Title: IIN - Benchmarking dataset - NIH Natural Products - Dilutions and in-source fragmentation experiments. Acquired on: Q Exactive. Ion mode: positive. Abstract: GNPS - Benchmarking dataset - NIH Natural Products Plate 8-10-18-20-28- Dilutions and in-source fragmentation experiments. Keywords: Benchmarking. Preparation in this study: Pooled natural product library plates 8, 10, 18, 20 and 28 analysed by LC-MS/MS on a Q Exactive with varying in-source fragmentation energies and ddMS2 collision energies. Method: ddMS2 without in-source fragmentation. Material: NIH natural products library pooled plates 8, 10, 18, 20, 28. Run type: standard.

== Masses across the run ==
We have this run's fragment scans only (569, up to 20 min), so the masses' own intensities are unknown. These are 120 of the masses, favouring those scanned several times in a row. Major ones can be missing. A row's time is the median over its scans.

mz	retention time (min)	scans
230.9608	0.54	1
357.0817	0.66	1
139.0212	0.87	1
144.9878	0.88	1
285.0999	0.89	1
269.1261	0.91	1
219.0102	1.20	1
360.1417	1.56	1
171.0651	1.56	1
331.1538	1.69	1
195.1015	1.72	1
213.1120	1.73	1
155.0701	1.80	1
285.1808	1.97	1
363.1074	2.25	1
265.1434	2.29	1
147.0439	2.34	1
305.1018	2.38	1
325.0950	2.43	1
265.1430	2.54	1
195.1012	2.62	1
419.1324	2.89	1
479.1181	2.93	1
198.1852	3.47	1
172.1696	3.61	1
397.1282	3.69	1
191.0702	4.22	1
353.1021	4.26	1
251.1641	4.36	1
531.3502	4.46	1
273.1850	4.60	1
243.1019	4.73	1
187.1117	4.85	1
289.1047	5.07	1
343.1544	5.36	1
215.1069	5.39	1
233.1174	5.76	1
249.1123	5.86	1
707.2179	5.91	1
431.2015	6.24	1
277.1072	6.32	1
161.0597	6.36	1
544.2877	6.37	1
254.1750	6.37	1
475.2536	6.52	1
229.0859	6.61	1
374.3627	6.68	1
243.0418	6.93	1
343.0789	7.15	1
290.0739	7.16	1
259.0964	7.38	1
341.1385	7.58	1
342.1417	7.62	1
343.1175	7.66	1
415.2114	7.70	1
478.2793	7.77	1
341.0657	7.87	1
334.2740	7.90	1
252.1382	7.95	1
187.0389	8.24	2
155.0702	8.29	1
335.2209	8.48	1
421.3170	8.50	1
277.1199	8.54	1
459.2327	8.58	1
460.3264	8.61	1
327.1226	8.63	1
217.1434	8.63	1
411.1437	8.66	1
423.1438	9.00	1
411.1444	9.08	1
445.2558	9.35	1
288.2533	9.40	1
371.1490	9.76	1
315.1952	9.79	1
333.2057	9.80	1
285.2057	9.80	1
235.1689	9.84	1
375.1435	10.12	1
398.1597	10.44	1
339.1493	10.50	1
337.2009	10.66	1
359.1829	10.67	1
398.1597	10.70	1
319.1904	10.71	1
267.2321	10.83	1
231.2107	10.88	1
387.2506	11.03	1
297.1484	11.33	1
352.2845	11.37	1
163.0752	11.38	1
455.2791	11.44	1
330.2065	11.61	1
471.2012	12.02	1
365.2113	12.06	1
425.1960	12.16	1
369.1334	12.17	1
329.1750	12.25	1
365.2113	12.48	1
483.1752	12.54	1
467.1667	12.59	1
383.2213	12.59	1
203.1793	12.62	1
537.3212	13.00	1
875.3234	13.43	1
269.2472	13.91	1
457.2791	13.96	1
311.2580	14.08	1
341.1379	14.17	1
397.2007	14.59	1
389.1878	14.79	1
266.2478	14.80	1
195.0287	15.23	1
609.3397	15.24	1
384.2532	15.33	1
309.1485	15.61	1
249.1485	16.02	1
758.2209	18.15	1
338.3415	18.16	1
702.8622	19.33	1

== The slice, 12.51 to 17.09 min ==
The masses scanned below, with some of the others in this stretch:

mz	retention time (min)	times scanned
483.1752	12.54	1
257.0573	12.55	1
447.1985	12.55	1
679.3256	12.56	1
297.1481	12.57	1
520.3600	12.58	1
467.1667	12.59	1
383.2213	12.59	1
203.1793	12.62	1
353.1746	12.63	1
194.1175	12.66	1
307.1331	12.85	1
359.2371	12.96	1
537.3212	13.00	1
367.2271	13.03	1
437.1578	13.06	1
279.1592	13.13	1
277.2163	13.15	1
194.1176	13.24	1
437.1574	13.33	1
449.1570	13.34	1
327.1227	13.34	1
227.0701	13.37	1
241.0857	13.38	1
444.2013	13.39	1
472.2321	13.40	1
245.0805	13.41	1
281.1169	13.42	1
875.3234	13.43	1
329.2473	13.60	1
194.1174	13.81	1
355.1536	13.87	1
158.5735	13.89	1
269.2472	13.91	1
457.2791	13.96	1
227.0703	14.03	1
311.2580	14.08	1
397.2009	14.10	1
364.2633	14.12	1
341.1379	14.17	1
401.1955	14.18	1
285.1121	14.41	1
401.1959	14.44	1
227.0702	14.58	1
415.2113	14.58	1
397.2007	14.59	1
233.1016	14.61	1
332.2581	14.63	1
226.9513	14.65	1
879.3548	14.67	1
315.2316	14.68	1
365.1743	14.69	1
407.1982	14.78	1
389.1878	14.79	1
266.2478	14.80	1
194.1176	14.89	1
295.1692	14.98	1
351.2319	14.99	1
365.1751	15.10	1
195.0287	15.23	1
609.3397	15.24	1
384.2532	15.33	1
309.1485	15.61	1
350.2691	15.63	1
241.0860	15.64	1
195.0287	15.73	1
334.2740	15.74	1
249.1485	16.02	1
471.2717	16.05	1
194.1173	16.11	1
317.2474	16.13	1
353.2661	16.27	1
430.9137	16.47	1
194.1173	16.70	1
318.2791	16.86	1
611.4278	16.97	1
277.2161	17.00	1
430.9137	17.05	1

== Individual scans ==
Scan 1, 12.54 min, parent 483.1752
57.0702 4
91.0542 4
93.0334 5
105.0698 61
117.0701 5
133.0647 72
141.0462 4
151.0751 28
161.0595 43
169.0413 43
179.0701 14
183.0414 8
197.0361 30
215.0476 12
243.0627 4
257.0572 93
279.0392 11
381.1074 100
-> [M+Na]+ of C22H33ClO8; best candidate, uncertain: Chlorovaltrate K, CC(=O)OC1CC2C(COC(=O)CC(C)C)=COC(OC(=O)CC(C)C)C2C1(O)CCl. Likely class: Prenol lipids.
Chance of each structure for C22H33ClO8 [M+Na]+: Chlorovaltrate K, CC(=O)OC1CC2C(COC(=O)CC(C)C)=COC(OC(=O)CC(C)C)C2C1(O)CCl: 0.60 | CC(=O)OC1(CCl)C(O)CC2C(COC(=O)CC(C)C)=COC(OC(=O)CC(C)C)C21 (in silico): 0.03 | not listed: 0.37
Fragment ions: 93.0334: C6H5O+ | 105.0698: C8H9+ | 117.0701: C9H9+ | 133.0647: C9H9O+ | 151.0751: C9H11O2+ | 161.0595: C10H9O2+ | 169.0413: C9H10ClO+ | 179.0701: C10H11O3+ | 279.0392: C12H13ClNaO4+ | 381.1074: C17H23ClNaO6+ (loss of C5H10O2)

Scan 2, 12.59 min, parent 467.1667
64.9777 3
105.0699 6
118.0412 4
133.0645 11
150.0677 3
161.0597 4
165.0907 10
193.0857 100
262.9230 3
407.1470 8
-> [M+Na]+ of C24H28O8; best candidate, uncertain: C=CCc1cc(OC)c(OC(C)C(OC(C)=O)c2cc(OC)c3c(c2)OCO3)c(OC)c1. Likely class: Benzene and substituted derivatives.
Chance of each structure for C24H28O8 [M+Na]+: C=CCc1cc(OC)c(OC(C)C(OC(C)=O)c2cc(OC)c3c(c2)OCO3)c(OC)c1: 0.62 | not listed: 0.38
Fragment ions: 105.0699: C8H9+ | 133.0645: C9H9O+ | 165.0907: C10H13O2+ | 193.0857: C11H13O3+ | 407.1470: C22H24NaO6+ (loss of C2H4O2)

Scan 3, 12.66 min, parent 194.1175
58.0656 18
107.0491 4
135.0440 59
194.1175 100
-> [M]+ of C11H16NO2; best candidate, uncertain: (4-carboxyphenyl)methyl-trimethylazanium, C[N+](C)(C)Cc1ccc(C(=O)O)cc1.
Chance of each structure for C11H16NO2 [M]+: (4-carboxyphenyl)methyl-trimethylazanium, C[N+](C)(C)Cc1ccc(C(=O)O)cc1: 0.58 | (3-carboxyphenyl)methyl-trimethylazanium, C[N+](C)(C)Cc1cccc(C(=O)O)c1: 0.06 | not listed: 0.36
Fragment ions: 58.0656: C3H8N+ (loss of C8H8O2) | 107.0491: C7H7O+ (loss of C4H9NO) | 135.0440: C8H7O2+ (loss of C3H9N) | 194.1175: C11H16NO2+ (precursor)

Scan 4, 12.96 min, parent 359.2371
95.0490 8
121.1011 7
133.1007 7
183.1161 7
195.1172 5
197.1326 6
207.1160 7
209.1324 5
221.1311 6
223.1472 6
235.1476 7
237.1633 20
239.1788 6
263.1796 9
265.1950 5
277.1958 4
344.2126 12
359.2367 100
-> Candidate ion formulas, none certain: C26H31O+ 0.71. Under C26H31O+: peaks explained: 277.1958 C21H25+, 265.1950 C20H25+, 263.1796 C20H23+, 239.1788 C18H23+, 237.1633 C18H21+, 235.1476 C18H19+, 223.1472 C17H19+, 209.1324 C16H17+, 207.1160 C16H15+, 197.1326 C15H17+, 195.1172 C15H15+, 183.1161 C14H15+, 133.1007 C10H13+, 121.1011 C9H13+, 95.0490 C6H7O+.

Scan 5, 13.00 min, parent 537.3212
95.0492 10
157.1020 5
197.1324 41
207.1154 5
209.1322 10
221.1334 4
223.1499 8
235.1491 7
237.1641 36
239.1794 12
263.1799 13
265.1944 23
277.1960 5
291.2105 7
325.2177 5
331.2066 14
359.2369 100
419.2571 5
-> Best ion formula, uncertain: C33H45O6+.
Fragment ions: 95.0492: C6H7O+ | 157.1020: C12H13+ | 197.1324: C15H17+ | 209.1322: C16H17+ | 237.1641: C18H21+ | 239.1794: C18H23+ | 263.1799: C20H23+ | 265.1944: C20H25+ | 291.2105: C22H27+ | 359.2369: C26H31O+ (loss of C7H14O5) | 419.2571: C28H35O3+ (loss of C5H10O3)

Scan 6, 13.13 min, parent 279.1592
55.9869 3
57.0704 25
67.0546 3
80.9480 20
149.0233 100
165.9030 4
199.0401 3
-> Candidate ion formulas, none certain: C16H23O4+ 0.48.

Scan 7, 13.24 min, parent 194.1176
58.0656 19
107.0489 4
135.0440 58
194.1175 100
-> [M]+ of C11H16NO2; best candidate, uncertain: (4-carboxyphenyl)methyl-trimethylazanium, C[N+](C)(C)Cc1ccc(C(=O)O)cc1.
Chance of each structure for C11H16NO2 [M]+: (4-carboxyphenyl)methyl-trimethylazanium, C[N+](C)(C)Cc1ccc(C(=O)O)cc1: 0.58 | (3-carboxyphenyl)methyl-trimethylazanium, C[N+](C)(C)Cc1cccc(C(=O)O)c1: 0.06 | not listed: 0.36
Fragment ions: 58.0656: C3H8N+ (loss of C8H8O2) | 107.0489: C7H7O+ (loss of C4H9NO) | 135.0440: C8H7O2+ (loss of C3H9N) | 194.1175: C11H16NO2+ (precursor)

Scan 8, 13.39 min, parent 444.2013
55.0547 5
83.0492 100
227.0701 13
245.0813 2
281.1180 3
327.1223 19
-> Ion C24H30NO7+, likely [M+NH4]+ of C24H26O7; structure open. Likely class: Coumarins and derivatives.
Chance of each structure for C24H26O7 [M+NH4]+: CC=C(C)C(=O)OC1c2c(ccc3ccc(=O)oc23)OC(C)(C)C1OC(=O)C(C)=CC: 0.25 | CC(C)=CC(=O)OC1c2c(ccc3ccc(=O)oc23)OC(C)(C)C1OC(=O)C=C(C)C: 0.07 | CC=C(C)C(=O)OC1c2c(ccc3ccc(=O)oc23)OC(C)(C)C1OC(=O)C=C(C)C: 0.06 | Calipteryxin, CC=C(C)C(=O)OC1C(OC(=O)C=C(C)C)c2c(ccc3ccc(=O)oc23)OC1(C)C: 0.05 | Decursidin, CC(C)=CC(=O)OC1c2cc3ccc(=O)oc3cc2OC(C)(C)C1OC(=O)C=C(C)C: 0.03 | not listed: 0.54
Fragment ions: 55.0547: C4H7+ | 83.0492: C5H7O+ | 227.0701: C14H11O3+ | 327.1223: C19H19O5+ (loss of C5H11NO2)

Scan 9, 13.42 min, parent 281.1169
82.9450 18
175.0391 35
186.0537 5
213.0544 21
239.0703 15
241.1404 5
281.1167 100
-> Composition C18H17O3+; not identified further. A better scan would help confirm this.
Fragment ions: 175.0391: C10H7O3+ (loss of C8H10) | 213.0544: C13H9O3+ (loss of C5H8) | 239.0703: C15H11O3+ (loss of C3H6) | 281.1167: C18H17O3+ (precursor)

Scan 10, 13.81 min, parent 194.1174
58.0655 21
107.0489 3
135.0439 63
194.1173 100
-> [M]+ of C11H16NO2; best candidate, uncertain: (4-carboxyphenyl)methyl-trimethylazanium, C[N+](C)(C)Cc1ccc(C(=O)O)cc1.
Chance of each structure for C11H16NO2 [M]+: (4-carboxyphenyl)methyl-trimethylazanium, C[N+](C)(C)Cc1ccc(C(=O)O)cc1: 0.58 | (3-carboxyphenyl)methyl-trimethylazanium, C[N+](C)(C)Cc1cccc(C(=O)O)c1: 0.06 | not listed: 0.36
Fragment ions: 58.0655: C3H8N+ (loss of C8H8O2) | 107.0489: C7H7O+ (loss of C4H9NO) | 135.0439: C8H7O2+ (loss of C3H9N) | 194.1173: C11H16NO2+ (precursor)

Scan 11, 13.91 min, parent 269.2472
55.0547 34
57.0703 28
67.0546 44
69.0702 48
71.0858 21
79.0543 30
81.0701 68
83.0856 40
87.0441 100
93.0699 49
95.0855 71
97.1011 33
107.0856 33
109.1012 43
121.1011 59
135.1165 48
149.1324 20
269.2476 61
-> Composition C17H33O2+; not identified further.
Fragment ions: 55.0547: C4H7+ | 57.0703: C4H9+ | 67.0546: C5H7+ | 69.0702: C5H9+ | 71.0858: C5H11+ (loss of C12H22O2) | 79.0543: C6H7+ | 81.0701: C6H9+ (loss of C11H24O2) | 83.0856: C6H11+ (loss of C11H22O2) | 87.0441: C4H7O2+ (loss of C13H26) | 93.0699: C7H9+ | 95.0855: C7H11+ (loss of C10H22O2) | 97.1011: C7H13+ (loss of C10H20O2) | 107.0856: C8H11+ | 109.1012: C8H13+ (loss of C9H20O2) | 121.1011: C9H13+ | 135.1165: C10H15+ | 269.2476: C17H33O2+ (precursor)

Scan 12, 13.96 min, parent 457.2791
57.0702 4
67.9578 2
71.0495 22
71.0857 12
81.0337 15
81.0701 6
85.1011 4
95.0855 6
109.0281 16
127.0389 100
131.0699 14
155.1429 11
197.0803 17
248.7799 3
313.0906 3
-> Ion C24H41O8+, likely [M+H-H2O]+ of C24H42O9; structure open. Likely class: Saccharolipids.
Chance of each structure for C24H42O9 [M+H-H2O]+: CCCCCCCCCC(=O)OC1C(OC(=O)C(C)C)C(O)OC(CO)C1OC(=O)C(C)C: 0.08 | CC(C)CCCCCCC(=O)OC1C(OC(=O)C(C)C)C(O)OC(CO)C1OC(=O)C(C)C: 0.03 | not listed: 0.89
Fragment ions: 71.0495: C4H7O+ | 71.0857: C5H11+ | 81.0337: C5H5O+ | 81.0701: C6H9+ | 95.0855: C7H11+ | 109.0281: C6H5O2+ | 127.0389: C6H7O3+ | 131.0699: C6H11O3+ | 155.1429: C10H19O+ | 197.0803: C10H13O4+

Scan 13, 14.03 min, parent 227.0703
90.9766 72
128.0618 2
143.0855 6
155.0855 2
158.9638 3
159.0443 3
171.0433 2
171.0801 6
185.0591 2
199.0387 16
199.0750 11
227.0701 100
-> Composition C14H11O3+; not identified further.

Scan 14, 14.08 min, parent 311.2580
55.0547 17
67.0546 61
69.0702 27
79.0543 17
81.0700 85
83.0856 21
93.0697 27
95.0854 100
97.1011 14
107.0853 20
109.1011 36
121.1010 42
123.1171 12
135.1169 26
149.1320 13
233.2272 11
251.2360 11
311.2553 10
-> Composition C19H35O3+; not identified further. Likely class: Fatty Acyls.
Fragment ions: 55.0547: C4H7+ | 67.0546: C5H7+ | 69.0702: C5H9+ | 79.0543: C6H7+ | 81.0700: C6H9+ | 83.0856: C6H11+ | 93.0697: C7H9+ | 95.0854: C7H11+ | 97.1011: C7H13+ | 107.0853: C8H11+ | 109.1011: C8H13+ | 121.1010: C9H13+ (loss of C10H22O3) | 123.1171: C9H15+ (loss of C10H20O3) | 135.1169: C10H15+ (loss of C9H20O3) | 149.1320: C11H17+ (loss of C8H18O3) | 233.2272: C17H29+ (loss of C2H6O3) | 251.2360: C17H31O+ (loss of C2H4O2) | 311.2553: C19H35O3+ (precursor)

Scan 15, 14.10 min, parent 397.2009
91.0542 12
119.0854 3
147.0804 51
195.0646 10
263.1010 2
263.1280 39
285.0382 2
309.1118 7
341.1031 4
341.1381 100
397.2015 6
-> [M+H]+, C24H28O5, COc1ccc(C=CC(=O)c2c(OC)cc(OC)c(CC=C(C)C)c2OC)cc1, 3-(4-methoxyphenyl)-1-[2,4,6-trimethoxy-3-(3-methylbut-2-enyl)phenyl]prop-2-en-1-one [level 2]. (Phenylpropanoids and polyketides > Linear 1,3-diarylpropanoids).
Fragment ions: 91.0542: C7H7+ benzyl/tropylium | 119.0854: C9H11+ | 147.0804: C10H11O+ | 195.0646: C10H11O4+ | 263.1280: C15H19O4+ (loss of C9H10O) | 309.1118: C19H17O4+ (loss of C5H12O) | 341.1381: C20H21O5+ (loss of C4H8) | 397.2015: C24H29O5+ (precursor)

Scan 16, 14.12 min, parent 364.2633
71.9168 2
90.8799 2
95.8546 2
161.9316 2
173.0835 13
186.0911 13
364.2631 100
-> Ion C25H34NO+, likely [M+H]+ of C25H33NO; structure open. Likely class: Quinolines and derivatives.
Chance of each structure for C25H33NO [M+H]+: CCC=CCC=CCC=CCCCCCc1cc(=O)c2ccccc2n1C: 0.41 | not listed: 0.59
Fragment ions: 173.0835: C11H11NO+• | 186.0911: C12H12NO+ (loss of C13H22) | 364.2631: C25H34NO+ (precursor)

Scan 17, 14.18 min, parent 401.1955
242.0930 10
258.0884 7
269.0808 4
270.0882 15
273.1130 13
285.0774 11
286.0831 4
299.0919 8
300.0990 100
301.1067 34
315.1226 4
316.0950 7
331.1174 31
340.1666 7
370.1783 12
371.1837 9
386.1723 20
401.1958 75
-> Level 2: Schisandrin B | C23H28O6 | [M+H]+ | COc1cc2c(c(OC)c1OC)-c1c(cc3c(c1OC)OCO3)CC(C)C(C)C2. Class: Tannins.
Fragment ions: 269.0808: C16H13O4+ (loss of C7H16O2) | 270.0882: C16H14O4+• | 299.0919: C17H15O5+ (loss of C6H14O) | 300.0990: C17H16O5+• | 301.1067: C17H17O5+ (loss of C6H12O) | 315.1226: C18H19O5+ (loss of C5H10O) | 331.1174: C18H19O6+ (loss of C5H10) | 370.1783: C22H26O5+• | 386.1723: C22H26O6+• | 401.1958: C23H29O6+ (precursor)

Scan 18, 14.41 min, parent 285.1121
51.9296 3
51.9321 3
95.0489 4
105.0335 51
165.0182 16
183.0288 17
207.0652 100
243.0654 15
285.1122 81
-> Ion C17H17O4+, likely [M+H]+ of C17H16O4; structure open. Likely class: Benzene and substituted derivatives.
Fragment ions: 95.0489: C6H7O+ (loss of C11H10O3) | 105.0335: C7H5O+ (loss of C10H12O3) | 165.0182: C8H5O4+ (loss of C9H12) | 207.0652: C11H11O4+ (loss of C6H6) | 243.0654: C14H11O4+ (loss of C3H6) | 285.1122: C17H17O4+ (precursor)

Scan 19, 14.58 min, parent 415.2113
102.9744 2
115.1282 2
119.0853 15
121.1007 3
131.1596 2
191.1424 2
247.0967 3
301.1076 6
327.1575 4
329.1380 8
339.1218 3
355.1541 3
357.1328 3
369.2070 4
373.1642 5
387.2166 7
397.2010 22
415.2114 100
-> Composition C24H31O6+; not identified further. Likely class: Benzopyrans.
Fragment ions: 119.0853: C9H11+ | 121.1007: C9H13+ | 191.1424: C13H19O+ | 247.0967: C14H15O4+ (loss of C10H16O2) | 301.1076: C17H17O5+ (loss of C7H14O) | 329.1380: C19H21O5+ (loss of C5H10O) | 355.1541: C21H23O5+ (loss of C3H8O) | 357.1328: C20H21O6+ (loss of C4H10) | 373.1642: C21H25O6+ (loss of C3H6) | 387.2166: C23H31O5+ (loss of CO) | 397.2010: C24H29O5+ (loss of H2O) | 415.2114: C24H31O6+ (precursor)

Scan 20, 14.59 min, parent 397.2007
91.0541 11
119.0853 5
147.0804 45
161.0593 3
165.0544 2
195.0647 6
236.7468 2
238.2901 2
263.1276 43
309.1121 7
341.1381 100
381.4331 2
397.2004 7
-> C24H28O5, seen as [M+H]+. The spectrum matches 3-(4-methoxyphenyl)-1-[2,4,6-trimethoxy-3-(3-methylbut-2-enyl)phenyl]prop-2-en-1-one, C(Cc1c(OC)cc(OC)c(C(=O)C=Cc2ccc(OC)cc2)c1OC)=C(C)C (MSI level 2). Class: Phenylpropanoids and polyketides / Linear 1,3-diarylpropanoids.
Fragment ions: 91.0541: C7H7+ benzyl/tropylium | 119.0853: C9H11+ | 147.0804: C10H11O+ | 161.0593: C10H9O2+ | 165.0544: C9H9O3+ | 195.0647: C10H11O4+ | 263.1276: C15H19O4+ (loss of C9H10O) | 309.1121: C19H17O4+ (loss of C5H12O) | 341.1381: C20H21O5+ (loss of C4H8) | 397.2004: C24H29O5+ (precursor)

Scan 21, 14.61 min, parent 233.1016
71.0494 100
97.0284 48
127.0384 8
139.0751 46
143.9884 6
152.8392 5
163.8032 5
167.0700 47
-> The ion is best explained as C10H17O6+.
Fragment ions: 71.0494: C4H7O+ (loss of C6H10O5) | 97.0284: C5H5O2+ (loss of C5H12O4) | 127.0384: C6H7O3+ (loss of C4H10O3) | 139.0751: C8H11O2+ (loss of C2H6O4) | 167.0700: C9H11O3+

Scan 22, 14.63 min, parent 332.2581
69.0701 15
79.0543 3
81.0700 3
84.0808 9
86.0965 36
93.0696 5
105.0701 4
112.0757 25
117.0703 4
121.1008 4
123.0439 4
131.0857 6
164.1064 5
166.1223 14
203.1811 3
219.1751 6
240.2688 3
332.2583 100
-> A weak lead: FA 16:4;O amide of piperidine, C21H33NO2, [M+H]+.
Fragment ions: 69.0701: C5H9+ | 79.0543: C6H7+ | 81.0700: C6H9+ | 84.0808: C5H10N+ | 86.0965: C5H12N+ | 93.0696: C7H9+ | 105.0701: C8H9+ | 112.0757: C6H10NO+ | 117.0703: C9H9+ | 121.1008: C9H13+ | 123.0439: C7H7O2+ | 131.0857: C10H11+ | 164.1064: C10H14NO+ (loss of C11H20O) | 166.1223: C10H16NO+ (loss of C11H18O) | 219.1751: C15H23O+ (loss of C6H11NO) | 332.2583: C21H34NO2+ (precursor)

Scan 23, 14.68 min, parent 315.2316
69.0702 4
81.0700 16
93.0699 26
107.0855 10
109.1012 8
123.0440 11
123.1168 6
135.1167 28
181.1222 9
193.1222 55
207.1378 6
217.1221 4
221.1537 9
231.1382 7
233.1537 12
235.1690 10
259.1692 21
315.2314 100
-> Ion C21H31O2+, likely [M+H]+ of C21H30O2; structure open.
Chance of each structure for C21H30O2 [M+H]+: delta9-Tetrahydrocannabinol, CCCCCc1cc(O)c2c(c1)OC(C)(C)C1CCC(C)=CC21: 0.21 | Cannabidiol, C=C(C)C1CCC(C)=CC1c1c(O)cc(CCCCC)cc1O: 0.19 | Isotetrahydrocannabinol, C=C(C)C1CCC2(C)CC1c1c(O)cc(CCCCC)cc1O2: 0.04 | C=C(C)C1CCC=C(C)C1c1c(O)cc(CCCCC)cc1O: 0.04 | CC=CC1CCC(C)=CC1c1c(O)cc(CCCCC)cc1O: 0.04 | not listed: 0.48
Fragment ions: 69.0702: C5H9+ | 81.0700: C6H9+ | 93.0699: C7H9+ | 107.0855: C8H11+ | 109.1012: C8H13+ | 123.0440: C7H7O2+ (loss of C14H24) | 123.1168: C9H15+ (loss of C12H16O2) | 135.1167: C10H15+ (loss of C11H16O2) | 181.1222: C11H17O2+ (loss of C10H14) | 193.1222: C12H17O2+ (loss of C9H14) | 207.1378: C13H19O2+ (loss of C8H12) | 217.1221: C14H17O2+ (loss of C7H14) | 221.1537: C14H21O2+ (loss of C7H10) | 231.1382: C15H19O2+ (loss of C6H12) | 233.1537: C15H21O2+ (loss of C6H10) | 235.1690: C15H23O2+ (loss of C6H8) | 259.1692: C17H23O2+ (loss of C4H8) | 315.2314: C21H31O2+ (precursor)

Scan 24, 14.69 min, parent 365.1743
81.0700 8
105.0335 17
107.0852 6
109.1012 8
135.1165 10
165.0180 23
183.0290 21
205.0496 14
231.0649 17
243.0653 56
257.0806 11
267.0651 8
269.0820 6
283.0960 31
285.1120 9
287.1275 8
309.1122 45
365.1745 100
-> C23H24O4, seen as [M+H]+. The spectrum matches Clusiacyclol A, CC12CCC3C1C(c1c(cc(O)c(C(=O)c4ccccc4)c1O)O2)C3(C)C (MSI level 2). Compound class: Benzene and substituted derivatives.
Fragment ions: 81.0700: C6H9+ | 105.0335: C7H5O+ benzoyl | 107.0852: C8H11+ | 109.1012: C8H13+ | 135.1165: C10H15+ | 165.0180: C8H5O4+ | 205.0496: C11H9O4+ (loss of C12H16) | 231.0649: C13H11O4+ (loss of C10H14) | 243.0653: C14H11O4+ (loss of C9H14) | 257.0806: C15H13O4+ (loss of C8H12) | 267.0651: C16H11O4+ (loss of C7H14) | 283.0960: C17H15O4+ (loss of C6H10) | 285.1120: C17H17O4+ (loss of C6H8) | 287.1275: C17H19O4+ (loss of C6H6) | 309.1122: C19H17O4+ (loss of C4H8) | 365.1745: C23H25O4+ (precursor)

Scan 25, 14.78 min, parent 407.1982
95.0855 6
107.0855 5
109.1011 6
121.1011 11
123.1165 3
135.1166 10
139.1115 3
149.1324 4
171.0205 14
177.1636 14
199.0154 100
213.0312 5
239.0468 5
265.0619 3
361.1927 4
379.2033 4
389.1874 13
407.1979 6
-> C23H31ClO4, seen as [M+H]+. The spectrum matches Ilicicolin C, C1CC(=O)C(C)C(C)(CCC(C)=CCc2c(O)c(Cl)c(C)c(C=O)c2O)C1C (MSI level 2). Belongs to Organic oxygen compounds / Organooxygen compounds.
Fragment ions: 95.0855: C7H11+ | 107.0855: C8H11+ | 109.1011: C8H13+ | 121.1011: C9H13+ | 123.1165: C9H15+ | 135.1166: C10H15+ | 149.1324: C11H17+ | 171.0205: C8H8ClO2+ | 177.1636: C13H21+ | 199.0154: C9H8ClO3+ | 213.0312: C10H10ClO3+ (loss of C13H22O) | 239.0468: C12H12ClO3+ (loss of C11H20O) | 265.0619: C14H14ClO3+ (loss of C9H18O) | 361.1927: C22H30ClO2+ (loss of CH2O2) | 389.1874: C23H30ClO3+ (loss of H2O) | 407.1979: C23H32ClO4+ (precursor)

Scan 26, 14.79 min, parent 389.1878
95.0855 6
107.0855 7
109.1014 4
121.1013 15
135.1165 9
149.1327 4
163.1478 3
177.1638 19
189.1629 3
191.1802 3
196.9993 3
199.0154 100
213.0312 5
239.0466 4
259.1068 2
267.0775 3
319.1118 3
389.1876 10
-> Comes out with scan 25, and the two masses fit one molecule, C23H31ClO4, as [M+H]+ there and [M+H-H2O]+ here. The ion is then C23H30ClO3+.
Fragment ions: 95.0855: C7H11+ | 107.0855: C8H11+ | 109.1014: C8H13+ | 121.1013: C9H13+ | 135.1165: C10H15+ | 149.1327: C11H17+ | 177.1638: C13H21+ | 199.0154: C9H8ClO3+ (loss of C14H22) | 213.0312: C10H10ClO3+ (loss of C13H20) | 239.0466: C12H12ClO3+ (loss of C11H18) | 389.1876: C23H30ClO3+ (precursor)

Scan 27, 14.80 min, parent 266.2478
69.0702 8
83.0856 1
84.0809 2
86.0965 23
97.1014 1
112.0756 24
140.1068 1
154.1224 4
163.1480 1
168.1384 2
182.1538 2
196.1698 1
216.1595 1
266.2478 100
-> Composition C17H32NO+; not identified further. Likely class: Piperidines.
Fragment ions: 69.0702: C5H9+ (loss of C12H23NO) | 84.0809: C5H10N+ (loss of C12H22O) | 86.0965: C5H12N+ (loss of C12H20O) | 112.0756: C6H10NO+ (loss of C11H22) | 154.1224: C9H16NO+ (loss of C8H16) | 168.1384: C10H18NO+ (loss of C7H14) | 182.1538: C11H20NO+ (loss of C6H12) | 266.2478: C17H32NO+ (precursor)

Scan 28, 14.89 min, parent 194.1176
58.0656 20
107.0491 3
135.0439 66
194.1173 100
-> [M]+ of C11H16NO2; best candidate, uncertain: (4-carboxyphenyl)methyl-trimethylazanium, C[N+](C)(C)Cc1ccc(C(=O)O)cc1.
Chance of each structure for C11H16NO2 [M]+: (4-carboxyphenyl)methyl-trimethylazanium, C[N+](C)(C)Cc1ccc(C(=O)O)cc1: 0.58 | (3-carboxyphenyl)methyl-trimethylazanium, C[N+](C)(C)Cc1cccc(C(=O)O)c1: 0.06 | not listed: 0.36
Fragment ions: 58.0656: C3H8N+ (loss of C8H8O2) | 107.0491: C7H7O+ (loss of C4H9NO) | 135.0439: C8H7O2+ (loss of C3H9N) | 194.1173: C11H16NO2+ (precursor)

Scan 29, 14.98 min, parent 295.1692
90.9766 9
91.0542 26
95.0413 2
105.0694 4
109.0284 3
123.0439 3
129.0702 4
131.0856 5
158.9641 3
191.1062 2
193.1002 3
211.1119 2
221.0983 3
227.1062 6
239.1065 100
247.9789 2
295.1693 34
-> Composition C20H23O2+; not identified further.
Fragment ions: 91.0542: C7H7+ | 131.0856: C10H11+ (loss of C10H12O2) | 227.1062: C15H15O2+ (loss of C5H8) | 239.1065: C16H15O2+ (loss of C4H8) | 295.1693: C20H23O2+ (precursor)

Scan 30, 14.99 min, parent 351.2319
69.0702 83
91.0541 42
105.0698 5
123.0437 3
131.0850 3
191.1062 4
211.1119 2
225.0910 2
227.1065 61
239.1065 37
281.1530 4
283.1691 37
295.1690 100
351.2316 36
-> C24H30O2, seen as [M+H]+. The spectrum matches 2,4-bis(3-methylbut-2-enyl)-5-(2-phenylethyl)benzene-1,3-diol, CC(C)=CCc1c(O)cc(CCc2ccccc2)c(CC=C(C)C)c1O (MSI level 2). Class: Stilbenes.
Fragment ions: 69.0702: C5H9+ | 91.0541: C7H7+ benzyl/tropylium | 105.0698: C8H9+ | 191.1062: C12H15O2+ (loss of C12H16) | 211.1119: C15H15O+ (loss of C9H16O) | 225.0910: C15H13O2+ (loss of C9H18) | 227.1065: C15H15O2+ (loss of C9H16) | 239.1065: C16H15O2+ (loss of C8H16) | 281.1530: C19H21O2+ (loss of C5H10) | 283.1691: C19H23O2+ (loss of C5H8) | 295.1690: C20H23O2+ (loss of C4H8) | 351.2316: C24H31O2+ (precursor)

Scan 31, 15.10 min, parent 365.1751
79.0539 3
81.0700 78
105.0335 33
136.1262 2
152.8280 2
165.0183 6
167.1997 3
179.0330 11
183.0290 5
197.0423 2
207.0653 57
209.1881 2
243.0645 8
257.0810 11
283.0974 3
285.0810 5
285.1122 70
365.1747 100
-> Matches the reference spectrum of Clusiacyclol A. Formula C23H24O4, ion [M+H]+, structure c1cccc(C(=O)c2c(O)cc3c(c2O)C2C4C(CCC4(C)O3)C2(C)C)c1. The isomer Clusiacitran A (CC12CCC3C(C1)c1c(cc(O)c(C(=O)c4ccccc4)c1OC3(C)C)O2) fits about as well. Belongs to Benzenoids > Benzene and substituted derivatives.
Fragment ions: 79.0539: C6H7+ | 81.0700: C6H9+ | 105.0335: C7H5O+ | 165.0183: C8H5O4+ | 179.0330: C9H7O4+ (loss of C14H18) | 207.0653: C11H11O4+ (loss of C12H14) | 257.0810: C15H13O4+ (loss of C8H12) | 285.1122: C17H17O4+ (loss of C6H8) | 365.1747: C23H25O4+ (precursor)

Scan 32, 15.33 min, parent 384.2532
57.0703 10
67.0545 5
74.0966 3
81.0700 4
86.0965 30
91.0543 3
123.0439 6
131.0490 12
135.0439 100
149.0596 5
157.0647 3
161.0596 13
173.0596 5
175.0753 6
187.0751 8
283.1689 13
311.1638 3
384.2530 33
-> Level 2: guineensine | C24H33NO3 | [M+H]+ | CC(C)CNC(=O)C=CC=CCCCCCCC=Cc1ccc2c(c1)OCO2 Chain, branch and double-bond positions are not determined. Class: Organoheterocyclic compounds > Benzodioxoles.
Fragment ions: 57.0703: C4H9+ | 67.0545: C5H7+ | 74.0966: C4H12N+ | 81.0700: C6H9+ | 86.0965: C5H12N+ | 91.0543: C7H7+ | 123.0439: C7H7O2+ | 131.0490: C9H7O+ | 135.0439: C8H7O2+ | 149.0596: C9H9O2+ | 161.0596: C10H9O2+ | 173.0596: C11H9O2+ | 175.0753: C11H11O2+ | 187.0751: C12H11O2+ (loss of C12H23NO) | 283.1689: C19H23O2+ (loss of C5H11NO) | 311.1638: C20H23O3+ (loss of C4H11N) | 384.2530: C24H34NO3+ (precursor)

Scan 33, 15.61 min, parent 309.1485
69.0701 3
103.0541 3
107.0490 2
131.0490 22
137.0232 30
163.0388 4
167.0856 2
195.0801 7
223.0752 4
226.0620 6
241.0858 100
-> Composition C20H21O3+; not identified further.
Fragment ions: 131.0490: C9H7O+ (loss of C11H14O2) | 137.0232: C7H5O3+ (loss of C13H16) | 163.0388: C9H7O3+ (loss of C11H14) | 195.0801: C14H11O+ (loss of C6H10O2) | 241.0858: C15H13O3+ (loss of C5H8)

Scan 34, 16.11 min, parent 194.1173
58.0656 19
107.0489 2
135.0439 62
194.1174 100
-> [M]+ of C11H16NO2; best candidate, uncertain: (4-carboxyphenyl)methyl-trimethylazanium, C[N+](C)(C)Cc1ccc(C(=O)O)cc1.
Chance of each structure for C11H16NO2 [M]+: (4-carboxyphenyl)methyl-trimethylazanium, C[N+](C)(C)Cc1ccc(C(=O)O)cc1: 0.58 | (3-carboxyphenyl)methyl-trimethylazanium, C[N+](C)(C)Cc1cccc(C(=O)O)c1: 0.06 | not listed: 0.36
Fragment ions: 58.0656: C3H8N+ (loss of C8H8O2) | 135.0439: C8H7O2+ (loss of C3H9N) | 194.1174: C11H16NO2+ (precursor)

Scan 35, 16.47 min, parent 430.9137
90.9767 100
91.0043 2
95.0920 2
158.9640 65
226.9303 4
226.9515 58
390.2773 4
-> Reads as salt cluster ion.

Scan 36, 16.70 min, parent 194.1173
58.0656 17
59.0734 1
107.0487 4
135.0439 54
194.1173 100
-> [M]+ of C11H16NO2; best candidate, uncertain: (4-carboxyphenyl)methyl-trimethylazanium, C[N+](C)(C)Cc1ccc(C(=O)O)cc1.
Chance of each structure for C11H16NO2 [M]+: (4-carboxyphenyl)methyl-trimethylazanium, C[N+](C)(C)Cc1ccc(C(=O)O)cc1: 0.58 | (3-carboxyphenyl)methyl-trimethylazanium, C[N+](C)(C)Cc1cccc(C(=O)O)c1: 0.06 | not listed: 0.36
Fragment ions: 58.0656: C3H8N+ (loss of C8H8O2) | 107.0487: C7H7O+ (loss of C4H9NO) | 135.0439: C8H7O2+ (loss of C3H9N) | 194.1173: C11H16NO2+ (precursor)

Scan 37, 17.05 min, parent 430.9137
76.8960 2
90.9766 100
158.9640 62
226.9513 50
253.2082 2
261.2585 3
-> Reads as salt cluster ion.

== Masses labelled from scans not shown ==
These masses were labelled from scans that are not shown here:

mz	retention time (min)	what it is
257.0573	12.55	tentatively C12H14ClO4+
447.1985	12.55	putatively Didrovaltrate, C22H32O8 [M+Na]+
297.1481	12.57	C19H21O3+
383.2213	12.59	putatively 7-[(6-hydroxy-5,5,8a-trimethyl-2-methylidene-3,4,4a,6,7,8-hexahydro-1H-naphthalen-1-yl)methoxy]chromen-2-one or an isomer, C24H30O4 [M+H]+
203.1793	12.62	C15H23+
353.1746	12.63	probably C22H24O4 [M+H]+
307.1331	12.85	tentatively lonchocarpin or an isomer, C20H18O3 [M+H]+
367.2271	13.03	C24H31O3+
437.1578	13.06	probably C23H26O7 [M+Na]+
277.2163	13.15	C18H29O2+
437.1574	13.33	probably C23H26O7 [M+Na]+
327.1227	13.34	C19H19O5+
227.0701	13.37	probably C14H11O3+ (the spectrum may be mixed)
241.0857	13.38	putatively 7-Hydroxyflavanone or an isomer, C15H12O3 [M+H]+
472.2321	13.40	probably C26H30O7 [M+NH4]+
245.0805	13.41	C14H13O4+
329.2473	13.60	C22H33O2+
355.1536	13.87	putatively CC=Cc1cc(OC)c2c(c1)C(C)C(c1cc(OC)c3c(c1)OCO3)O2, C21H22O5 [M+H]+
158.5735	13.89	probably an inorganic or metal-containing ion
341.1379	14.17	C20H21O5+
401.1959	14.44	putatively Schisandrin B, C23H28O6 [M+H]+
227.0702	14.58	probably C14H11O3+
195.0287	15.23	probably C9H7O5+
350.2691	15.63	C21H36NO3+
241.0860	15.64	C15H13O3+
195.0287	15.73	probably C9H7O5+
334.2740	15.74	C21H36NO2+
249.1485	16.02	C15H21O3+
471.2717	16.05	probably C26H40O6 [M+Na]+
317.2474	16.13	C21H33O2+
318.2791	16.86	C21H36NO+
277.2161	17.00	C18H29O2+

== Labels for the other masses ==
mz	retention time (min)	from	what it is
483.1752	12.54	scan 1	tentatively Chlorovaltrate K, C22H33ClO8 [M+Na]+
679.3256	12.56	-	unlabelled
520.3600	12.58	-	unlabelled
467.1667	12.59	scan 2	tentatively C=CCc1cc(OC)c(OC(C)C(OC(C)=O)c2cc(OC)c3c(c2)OCO3)c(OC)c1, C24H28O8 [M+Na]+
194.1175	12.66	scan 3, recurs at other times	tentatively (4-carboxyphenyl)methyl-trimethylazanium, C11H16NO2 [M]+, usually a lab contaminant (perhaps background, or a peak's tail)
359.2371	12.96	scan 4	unlabelled
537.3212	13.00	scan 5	tentatively C33H45O6+
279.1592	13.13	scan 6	unlabelled
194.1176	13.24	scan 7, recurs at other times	tentatively (4-carboxyphenyl)methyl-trimethylazanium, C11H16NO2 [M]+, usually a lab contaminant (perhaps background, or a peak's tail)
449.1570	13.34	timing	probably [M+Na]+ of the molecule that gives 444.2013 (C24H26O7)
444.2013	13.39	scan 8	probably C24H26O7 [M+NH4]+
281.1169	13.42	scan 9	probably C18H17O3+
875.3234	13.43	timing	probably [2M+Na]+ of the molecule that gives 444.2013 (C24H26O7)
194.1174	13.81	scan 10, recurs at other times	tentatively (4-carboxyphenyl)methyl-trimethylazanium, C11H16NO2 [M]+, usually a lab contaminant (perhaps background, or a peak's tail)
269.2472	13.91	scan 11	C17H33O2+
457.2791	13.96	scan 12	probably C24H42O9 [M+H-H2O]+
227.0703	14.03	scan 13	probably C14H11O3+
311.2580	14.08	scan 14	C19H35O3+
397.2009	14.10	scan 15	putatively 3-(4-methoxyphenyl)-1-[2,4,6-trimethoxy-3-(3-methylbut-2-enyl)phenyl]prop-2-en-1-one, C24H28O5 [M+H]+
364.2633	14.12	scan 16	probably C25H33NO [M+H]+
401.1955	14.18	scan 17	putatively Schisandrin B, C23H28O6 [M+H]+
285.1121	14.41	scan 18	probably C17H16O4 [M+H]+
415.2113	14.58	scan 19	C24H31O6+
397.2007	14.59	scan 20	putatively 3-(4-methoxyphenyl)-1-[2,4,6-trimethoxy-3-(3-methylbut-2-enyl)phenyl]prop-2-en-1-one, C24H28O5 [M+H]+
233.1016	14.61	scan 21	C10H17O6+
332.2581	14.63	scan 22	tentatively FA 16:4;O amide of piperidine, C21H33NO2 [M+H]+
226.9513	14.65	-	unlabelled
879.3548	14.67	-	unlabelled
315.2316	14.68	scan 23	probably C21H30O2 [M+H]+
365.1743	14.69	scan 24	putatively Clusiacyclol A, C23H24O4 [M+H]+
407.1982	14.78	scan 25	putatively Ilicicolin C, C23H31ClO4 [M+H]+
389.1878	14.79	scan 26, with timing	probably [M+H-H2O]+ of the molecule that gives 407.1982 (putatively Ilicicolin C)
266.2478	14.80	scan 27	C17H32NO+
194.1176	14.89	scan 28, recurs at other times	tentatively (4-carboxyphenyl)methyl-trimethylazanium, C11H16NO2 [M]+, usually a lab contaminant (perhaps background, or a peak's tail)
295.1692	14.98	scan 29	C20H23O2+
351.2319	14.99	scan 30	putatively 2,4-bis(3-methylbut-2-enyl)-5-(2-phenylethyl)benzene-1,3-diol, C24H30O2 [M+H]+
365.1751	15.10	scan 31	putatively Clusiacyclol A or an isomer, C23H24O4 [M+H]+
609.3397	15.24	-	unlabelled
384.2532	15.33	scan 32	putatively guineensine or an isomer, C24H33NO3 [M+H]+
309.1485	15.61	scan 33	C20H21O3+
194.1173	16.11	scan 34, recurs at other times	tentatively (4-carboxyphenyl)methyl-trimethylazanium, C11H16NO2 [M]+, usually a lab contaminant (perhaps background, or a peak's tail)
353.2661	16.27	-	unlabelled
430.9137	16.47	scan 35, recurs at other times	probably a salt cluster ion (perhaps background, or a peak's tail)
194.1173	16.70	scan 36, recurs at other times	tentatively (4-carboxyphenyl)methyl-trimethylazanium, C11H16NO2 [M]+, usually a lab contaminant (perhaps background, or a peak's tail)
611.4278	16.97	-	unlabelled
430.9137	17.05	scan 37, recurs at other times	probably a salt cluster ion (perhaps background, or a peak's tail)

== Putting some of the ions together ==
- At 13.39 min, 3 masses probably come from one molecule, C24H26O7: 444.2013 [M+NH4]+, 449.1570 [M+Na]+ and 875.3234 [2M+Na]+.
- At 14.78 min, 2 masses probably come from one molecule, putatively Ilicicolin C (C23H31ClO4): 407.1982 [M+H]+ and 389.1878 [M+H-H2O]+.